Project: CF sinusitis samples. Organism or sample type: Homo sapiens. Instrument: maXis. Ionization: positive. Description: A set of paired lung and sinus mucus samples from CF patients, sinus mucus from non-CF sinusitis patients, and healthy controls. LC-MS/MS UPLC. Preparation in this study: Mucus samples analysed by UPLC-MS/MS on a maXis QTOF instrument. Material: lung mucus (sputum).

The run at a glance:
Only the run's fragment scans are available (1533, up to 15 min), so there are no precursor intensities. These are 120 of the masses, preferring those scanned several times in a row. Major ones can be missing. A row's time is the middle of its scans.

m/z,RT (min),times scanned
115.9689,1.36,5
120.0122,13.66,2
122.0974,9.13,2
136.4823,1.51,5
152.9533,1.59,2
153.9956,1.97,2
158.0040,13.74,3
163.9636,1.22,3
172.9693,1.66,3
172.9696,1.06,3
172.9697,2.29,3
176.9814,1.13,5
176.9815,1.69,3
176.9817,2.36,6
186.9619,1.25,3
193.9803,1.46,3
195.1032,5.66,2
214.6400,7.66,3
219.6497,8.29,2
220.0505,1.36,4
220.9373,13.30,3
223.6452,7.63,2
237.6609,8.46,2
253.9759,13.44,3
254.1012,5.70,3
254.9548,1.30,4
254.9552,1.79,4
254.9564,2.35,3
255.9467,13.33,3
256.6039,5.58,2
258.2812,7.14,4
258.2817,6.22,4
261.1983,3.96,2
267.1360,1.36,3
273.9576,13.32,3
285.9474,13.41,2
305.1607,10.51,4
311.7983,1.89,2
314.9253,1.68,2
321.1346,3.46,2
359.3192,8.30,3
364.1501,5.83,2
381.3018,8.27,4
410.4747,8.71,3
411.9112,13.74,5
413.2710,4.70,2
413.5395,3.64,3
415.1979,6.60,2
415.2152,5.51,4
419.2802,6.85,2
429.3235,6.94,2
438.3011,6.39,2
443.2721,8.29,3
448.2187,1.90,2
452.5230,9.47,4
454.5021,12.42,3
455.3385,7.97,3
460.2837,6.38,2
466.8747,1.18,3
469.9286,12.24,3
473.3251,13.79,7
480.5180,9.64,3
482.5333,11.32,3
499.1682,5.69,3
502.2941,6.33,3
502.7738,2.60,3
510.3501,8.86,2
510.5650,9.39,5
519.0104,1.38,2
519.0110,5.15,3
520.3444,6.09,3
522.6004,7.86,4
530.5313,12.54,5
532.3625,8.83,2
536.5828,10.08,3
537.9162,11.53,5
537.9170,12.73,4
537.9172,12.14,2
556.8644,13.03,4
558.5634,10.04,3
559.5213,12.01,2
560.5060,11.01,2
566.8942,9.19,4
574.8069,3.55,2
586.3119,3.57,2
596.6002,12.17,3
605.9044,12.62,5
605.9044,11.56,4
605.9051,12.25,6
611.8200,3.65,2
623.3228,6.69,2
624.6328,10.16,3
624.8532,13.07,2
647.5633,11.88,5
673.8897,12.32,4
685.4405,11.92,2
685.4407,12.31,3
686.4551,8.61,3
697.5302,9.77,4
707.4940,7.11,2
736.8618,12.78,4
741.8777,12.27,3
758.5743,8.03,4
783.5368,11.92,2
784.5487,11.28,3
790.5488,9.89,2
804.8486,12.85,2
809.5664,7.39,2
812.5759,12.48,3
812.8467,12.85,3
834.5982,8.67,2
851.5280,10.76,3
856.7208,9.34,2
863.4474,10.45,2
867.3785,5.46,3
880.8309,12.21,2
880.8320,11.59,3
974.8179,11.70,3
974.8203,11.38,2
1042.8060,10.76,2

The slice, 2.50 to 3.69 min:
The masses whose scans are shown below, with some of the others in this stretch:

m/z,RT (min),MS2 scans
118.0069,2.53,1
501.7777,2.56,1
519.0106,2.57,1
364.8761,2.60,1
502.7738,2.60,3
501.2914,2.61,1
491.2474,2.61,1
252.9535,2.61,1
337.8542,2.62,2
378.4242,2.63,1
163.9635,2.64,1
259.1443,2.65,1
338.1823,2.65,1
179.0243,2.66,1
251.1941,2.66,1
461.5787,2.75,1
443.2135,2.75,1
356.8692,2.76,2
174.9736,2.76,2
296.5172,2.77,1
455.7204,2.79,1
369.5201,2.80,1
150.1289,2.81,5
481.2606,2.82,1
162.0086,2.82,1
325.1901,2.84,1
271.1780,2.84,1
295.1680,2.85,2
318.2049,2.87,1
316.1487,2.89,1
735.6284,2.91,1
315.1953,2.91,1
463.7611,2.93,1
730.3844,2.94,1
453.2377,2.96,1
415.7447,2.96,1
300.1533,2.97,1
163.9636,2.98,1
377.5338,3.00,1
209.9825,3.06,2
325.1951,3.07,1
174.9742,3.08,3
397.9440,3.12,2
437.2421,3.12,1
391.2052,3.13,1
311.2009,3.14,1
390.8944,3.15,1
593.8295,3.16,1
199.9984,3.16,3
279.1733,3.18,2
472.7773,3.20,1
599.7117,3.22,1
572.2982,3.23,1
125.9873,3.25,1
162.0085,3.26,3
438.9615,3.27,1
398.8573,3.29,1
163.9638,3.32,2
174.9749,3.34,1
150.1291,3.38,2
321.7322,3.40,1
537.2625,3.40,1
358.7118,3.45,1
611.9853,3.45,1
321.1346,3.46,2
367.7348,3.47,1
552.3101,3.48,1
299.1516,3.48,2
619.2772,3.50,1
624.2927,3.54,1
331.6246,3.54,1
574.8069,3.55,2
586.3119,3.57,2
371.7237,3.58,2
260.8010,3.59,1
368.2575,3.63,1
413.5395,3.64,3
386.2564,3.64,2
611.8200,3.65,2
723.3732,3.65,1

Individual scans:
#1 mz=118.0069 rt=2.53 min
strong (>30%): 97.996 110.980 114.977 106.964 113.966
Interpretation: Likely inorganic or metal-containing ion.

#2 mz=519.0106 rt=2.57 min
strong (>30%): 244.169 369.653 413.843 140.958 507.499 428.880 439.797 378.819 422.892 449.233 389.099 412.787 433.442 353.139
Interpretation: Likely inorganic or metal-containing ion.

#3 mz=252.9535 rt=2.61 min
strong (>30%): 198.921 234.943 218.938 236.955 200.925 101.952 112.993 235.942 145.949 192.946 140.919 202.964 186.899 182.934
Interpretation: Likely inorganic or metal-containing ion.

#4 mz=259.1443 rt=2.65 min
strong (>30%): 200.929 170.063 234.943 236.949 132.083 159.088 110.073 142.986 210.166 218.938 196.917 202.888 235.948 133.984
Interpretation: No annotation.

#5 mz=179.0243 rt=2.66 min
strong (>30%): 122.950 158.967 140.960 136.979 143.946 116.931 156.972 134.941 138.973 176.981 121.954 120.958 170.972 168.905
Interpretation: Likely inorganic or metal-containing ion.

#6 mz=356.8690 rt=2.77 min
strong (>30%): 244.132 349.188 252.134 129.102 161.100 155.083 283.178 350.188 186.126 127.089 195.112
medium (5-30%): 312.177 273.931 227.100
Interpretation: No confident match or formula.

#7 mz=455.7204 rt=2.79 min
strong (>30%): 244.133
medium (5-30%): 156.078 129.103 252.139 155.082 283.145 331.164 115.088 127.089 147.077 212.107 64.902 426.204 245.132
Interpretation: No confident match or formula.

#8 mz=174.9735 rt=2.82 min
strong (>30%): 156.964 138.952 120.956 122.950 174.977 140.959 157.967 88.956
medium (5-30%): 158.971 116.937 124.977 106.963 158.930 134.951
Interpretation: Likely inorganic or metal-containing ion.

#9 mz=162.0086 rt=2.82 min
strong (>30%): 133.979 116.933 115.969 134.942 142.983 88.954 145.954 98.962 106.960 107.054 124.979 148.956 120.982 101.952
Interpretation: Likely inorganic or metal-containing ion.

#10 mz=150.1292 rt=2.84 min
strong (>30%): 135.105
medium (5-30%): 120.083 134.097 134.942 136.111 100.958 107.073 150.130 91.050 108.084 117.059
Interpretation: Ion formula C10H16N+; adduct and structure open. This scan alone may not settle the call.
Assigned peaks:
  150.130 C10H16N+ (precursor)
  135.105 C9H13N+•
  134.097 C9H12N+ loss of CH4

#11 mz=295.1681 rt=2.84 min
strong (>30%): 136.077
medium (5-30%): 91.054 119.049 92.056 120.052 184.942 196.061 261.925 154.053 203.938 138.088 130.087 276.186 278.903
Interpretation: Ion formula C15H23N2O4+; adduct and structure open. Much of the strong signal is not assigned to this ion.

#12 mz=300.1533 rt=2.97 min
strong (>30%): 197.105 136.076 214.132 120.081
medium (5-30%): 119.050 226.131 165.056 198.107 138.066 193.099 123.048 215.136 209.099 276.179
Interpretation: Unknown.

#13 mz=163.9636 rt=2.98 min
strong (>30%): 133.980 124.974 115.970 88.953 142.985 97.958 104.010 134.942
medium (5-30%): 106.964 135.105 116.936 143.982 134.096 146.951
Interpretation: Likely inorganic or metal-containing ion.

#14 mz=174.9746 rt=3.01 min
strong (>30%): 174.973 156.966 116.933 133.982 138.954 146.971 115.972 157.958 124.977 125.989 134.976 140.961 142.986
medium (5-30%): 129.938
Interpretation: Likely inorganic or metal-containing ion.

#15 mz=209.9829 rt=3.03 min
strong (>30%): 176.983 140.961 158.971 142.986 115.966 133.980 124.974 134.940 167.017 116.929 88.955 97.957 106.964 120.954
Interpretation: Likely inorganic or metal-containing ion.

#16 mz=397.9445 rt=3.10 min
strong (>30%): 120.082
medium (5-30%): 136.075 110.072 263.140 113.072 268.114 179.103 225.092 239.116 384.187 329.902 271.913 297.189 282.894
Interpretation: No confident match or formula.

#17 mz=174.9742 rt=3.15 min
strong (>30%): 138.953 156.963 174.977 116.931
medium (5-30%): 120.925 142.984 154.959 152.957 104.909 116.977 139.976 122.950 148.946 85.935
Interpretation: Neutral losses: H2O to 156.963, 2 H2O to 138.953.

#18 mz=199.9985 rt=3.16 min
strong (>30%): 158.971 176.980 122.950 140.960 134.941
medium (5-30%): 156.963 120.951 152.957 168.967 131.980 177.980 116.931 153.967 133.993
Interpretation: Likely inorganic or metal-containing ion.

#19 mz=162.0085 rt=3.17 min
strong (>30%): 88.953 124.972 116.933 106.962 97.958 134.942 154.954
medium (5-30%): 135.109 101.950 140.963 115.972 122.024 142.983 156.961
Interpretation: Likely inorganic or metal-containing ion.

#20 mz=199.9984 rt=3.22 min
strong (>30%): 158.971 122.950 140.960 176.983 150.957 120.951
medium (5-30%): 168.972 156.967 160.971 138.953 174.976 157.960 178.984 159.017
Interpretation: Likely inorganic or metal-containing ion.

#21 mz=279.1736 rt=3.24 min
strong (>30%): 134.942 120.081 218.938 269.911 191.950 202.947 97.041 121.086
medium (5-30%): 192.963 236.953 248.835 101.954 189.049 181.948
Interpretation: Tentative composition C15H23N2O3+. This scan alone may not settle the call. Much of the strong signal is not assigned to this ion.

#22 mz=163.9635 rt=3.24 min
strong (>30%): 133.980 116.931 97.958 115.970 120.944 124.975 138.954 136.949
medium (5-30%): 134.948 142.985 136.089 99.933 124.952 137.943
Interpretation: Likely inorganic or metal-containing ion.

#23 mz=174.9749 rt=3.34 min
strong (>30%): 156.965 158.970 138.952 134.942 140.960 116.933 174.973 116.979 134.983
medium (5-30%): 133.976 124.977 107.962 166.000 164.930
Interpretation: Likely inorganic or metal-containing ion.

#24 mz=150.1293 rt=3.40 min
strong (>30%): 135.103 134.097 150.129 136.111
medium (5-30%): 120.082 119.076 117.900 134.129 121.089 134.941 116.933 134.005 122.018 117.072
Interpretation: Ion formula C10H16N+; adduct and structure open. This scan alone may not settle the call.

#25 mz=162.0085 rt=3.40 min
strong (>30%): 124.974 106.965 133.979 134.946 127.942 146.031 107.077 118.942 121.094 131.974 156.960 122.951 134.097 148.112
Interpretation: Likely inorganic or metal-containing ion.

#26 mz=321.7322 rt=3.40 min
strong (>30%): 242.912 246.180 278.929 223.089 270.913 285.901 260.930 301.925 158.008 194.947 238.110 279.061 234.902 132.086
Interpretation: Likely inorganic or metal-containing ion.

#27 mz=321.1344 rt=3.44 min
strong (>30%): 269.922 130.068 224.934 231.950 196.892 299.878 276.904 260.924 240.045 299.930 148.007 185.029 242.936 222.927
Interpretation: Tentative composition C15H22NaO6+. This ion alone may not settle the call. Much of the strong signal is not assigned to this ion.

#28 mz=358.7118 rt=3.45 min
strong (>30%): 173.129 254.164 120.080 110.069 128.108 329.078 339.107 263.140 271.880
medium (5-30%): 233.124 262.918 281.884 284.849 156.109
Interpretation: Not annotated.

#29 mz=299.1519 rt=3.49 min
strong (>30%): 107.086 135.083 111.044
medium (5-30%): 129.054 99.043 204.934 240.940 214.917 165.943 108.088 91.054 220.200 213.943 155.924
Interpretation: Tentative composition C15H23O6+. This scan alone may not settle the call. Much of the strong signal is not assigned to this ion.

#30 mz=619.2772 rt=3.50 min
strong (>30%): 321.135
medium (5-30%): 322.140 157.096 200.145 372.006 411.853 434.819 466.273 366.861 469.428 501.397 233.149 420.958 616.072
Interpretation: Tentative composition C30H44NaO12+. Much of the strong signal is not assigned to this ion.

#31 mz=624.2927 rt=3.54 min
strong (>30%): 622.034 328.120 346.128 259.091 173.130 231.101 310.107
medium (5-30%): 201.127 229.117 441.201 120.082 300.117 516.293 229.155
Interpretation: Not annotated.

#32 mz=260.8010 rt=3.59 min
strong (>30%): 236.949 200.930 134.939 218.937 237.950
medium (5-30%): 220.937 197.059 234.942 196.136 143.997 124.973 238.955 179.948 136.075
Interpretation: Likely inorganic or metal-containing ion.

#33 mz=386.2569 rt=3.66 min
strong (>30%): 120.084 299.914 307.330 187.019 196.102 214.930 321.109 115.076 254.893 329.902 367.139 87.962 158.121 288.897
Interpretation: Tentative composition C20H36NO6+. Much of the strong signal is not assigned to this ion.

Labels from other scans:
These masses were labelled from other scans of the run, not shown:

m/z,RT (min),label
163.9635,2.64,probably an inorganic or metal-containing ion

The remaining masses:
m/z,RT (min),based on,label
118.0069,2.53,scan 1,probably an inorganic or metal-containing ion
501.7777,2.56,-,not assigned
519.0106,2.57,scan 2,probably an inorganic or metal-containing ion
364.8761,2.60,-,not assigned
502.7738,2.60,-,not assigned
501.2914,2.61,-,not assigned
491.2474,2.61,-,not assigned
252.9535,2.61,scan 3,probably an inorganic or metal-containing ion
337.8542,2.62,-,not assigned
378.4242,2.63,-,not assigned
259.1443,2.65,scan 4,not assigned
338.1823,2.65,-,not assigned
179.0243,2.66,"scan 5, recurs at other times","probably an inorganic or metal-containing ion (perhaps background, or a peak's tail)"
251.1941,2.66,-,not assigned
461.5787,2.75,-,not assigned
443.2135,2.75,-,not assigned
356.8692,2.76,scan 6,not assigned
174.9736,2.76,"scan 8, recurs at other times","probably an inorganic or metal-containing ion (perhaps background, or a peak's tail)"
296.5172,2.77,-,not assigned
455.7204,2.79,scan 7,not assigned
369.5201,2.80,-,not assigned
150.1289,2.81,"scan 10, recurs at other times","probably C10H16N+ (perhaps background, or a peak's tail)"
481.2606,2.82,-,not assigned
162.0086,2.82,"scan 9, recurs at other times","probably an inorganic or metal-containing ion (perhaps background, or a peak's tail)"
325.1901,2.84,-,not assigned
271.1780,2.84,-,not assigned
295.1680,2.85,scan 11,probably C15H23N2O4+ (the spectrum may be mixed)
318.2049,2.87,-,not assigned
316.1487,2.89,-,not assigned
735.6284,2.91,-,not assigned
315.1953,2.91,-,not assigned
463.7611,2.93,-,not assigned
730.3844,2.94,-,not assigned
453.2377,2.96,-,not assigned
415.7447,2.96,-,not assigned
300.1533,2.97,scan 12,not assigned
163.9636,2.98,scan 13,probably an inorganic or metal-containing ion
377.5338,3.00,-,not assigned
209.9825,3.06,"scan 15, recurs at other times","probably an inorganic or metal-containing ion (perhaps background, or a peak's tail)"
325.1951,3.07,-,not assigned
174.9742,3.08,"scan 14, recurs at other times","probably an inorganic or metal-containing ion (perhaps background, or a peak's tail)"
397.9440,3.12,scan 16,not assigned
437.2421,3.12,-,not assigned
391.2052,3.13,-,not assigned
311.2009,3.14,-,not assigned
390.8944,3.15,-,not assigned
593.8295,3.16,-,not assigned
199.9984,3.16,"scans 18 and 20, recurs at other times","probably an inorganic or metal-containing ion (perhaps background, or a peak's tail)"
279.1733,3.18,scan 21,tentatively C15H23N2O3+ (the spectrum may be mixed)
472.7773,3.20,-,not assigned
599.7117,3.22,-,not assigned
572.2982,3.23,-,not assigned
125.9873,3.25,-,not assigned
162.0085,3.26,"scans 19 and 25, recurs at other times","probably an inorganic or metal-containing ion (perhaps background, or a peak's tail)"
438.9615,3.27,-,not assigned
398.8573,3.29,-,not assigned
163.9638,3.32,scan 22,probably an inorganic or metal-containing ion
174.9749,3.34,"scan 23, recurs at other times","probably an inorganic or metal-containing ion (perhaps background, or a peak's tail)"
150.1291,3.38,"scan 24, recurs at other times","probably C10H16N+ (perhaps background, or a peak's tail)"
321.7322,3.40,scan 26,probably an inorganic or metal-containing ion
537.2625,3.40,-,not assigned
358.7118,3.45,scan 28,not assigned
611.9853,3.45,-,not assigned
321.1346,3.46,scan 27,tentatively C15H22NaO6+ (the spectrum may be mixed)
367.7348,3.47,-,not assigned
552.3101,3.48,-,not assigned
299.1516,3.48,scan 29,tentatively C15H23O6+ (the spectrum may be mixed)
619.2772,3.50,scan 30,tentatively C30H44NaO12+ (the spectrum may be mixed)
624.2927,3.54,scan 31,not assigned
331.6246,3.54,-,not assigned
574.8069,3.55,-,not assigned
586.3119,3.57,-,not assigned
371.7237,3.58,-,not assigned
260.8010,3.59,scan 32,probably an inorganic or metal-containing ion
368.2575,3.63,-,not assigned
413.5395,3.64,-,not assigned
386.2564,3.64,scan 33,tentatively C20H36NO6+ (the spectrum may be mixed)
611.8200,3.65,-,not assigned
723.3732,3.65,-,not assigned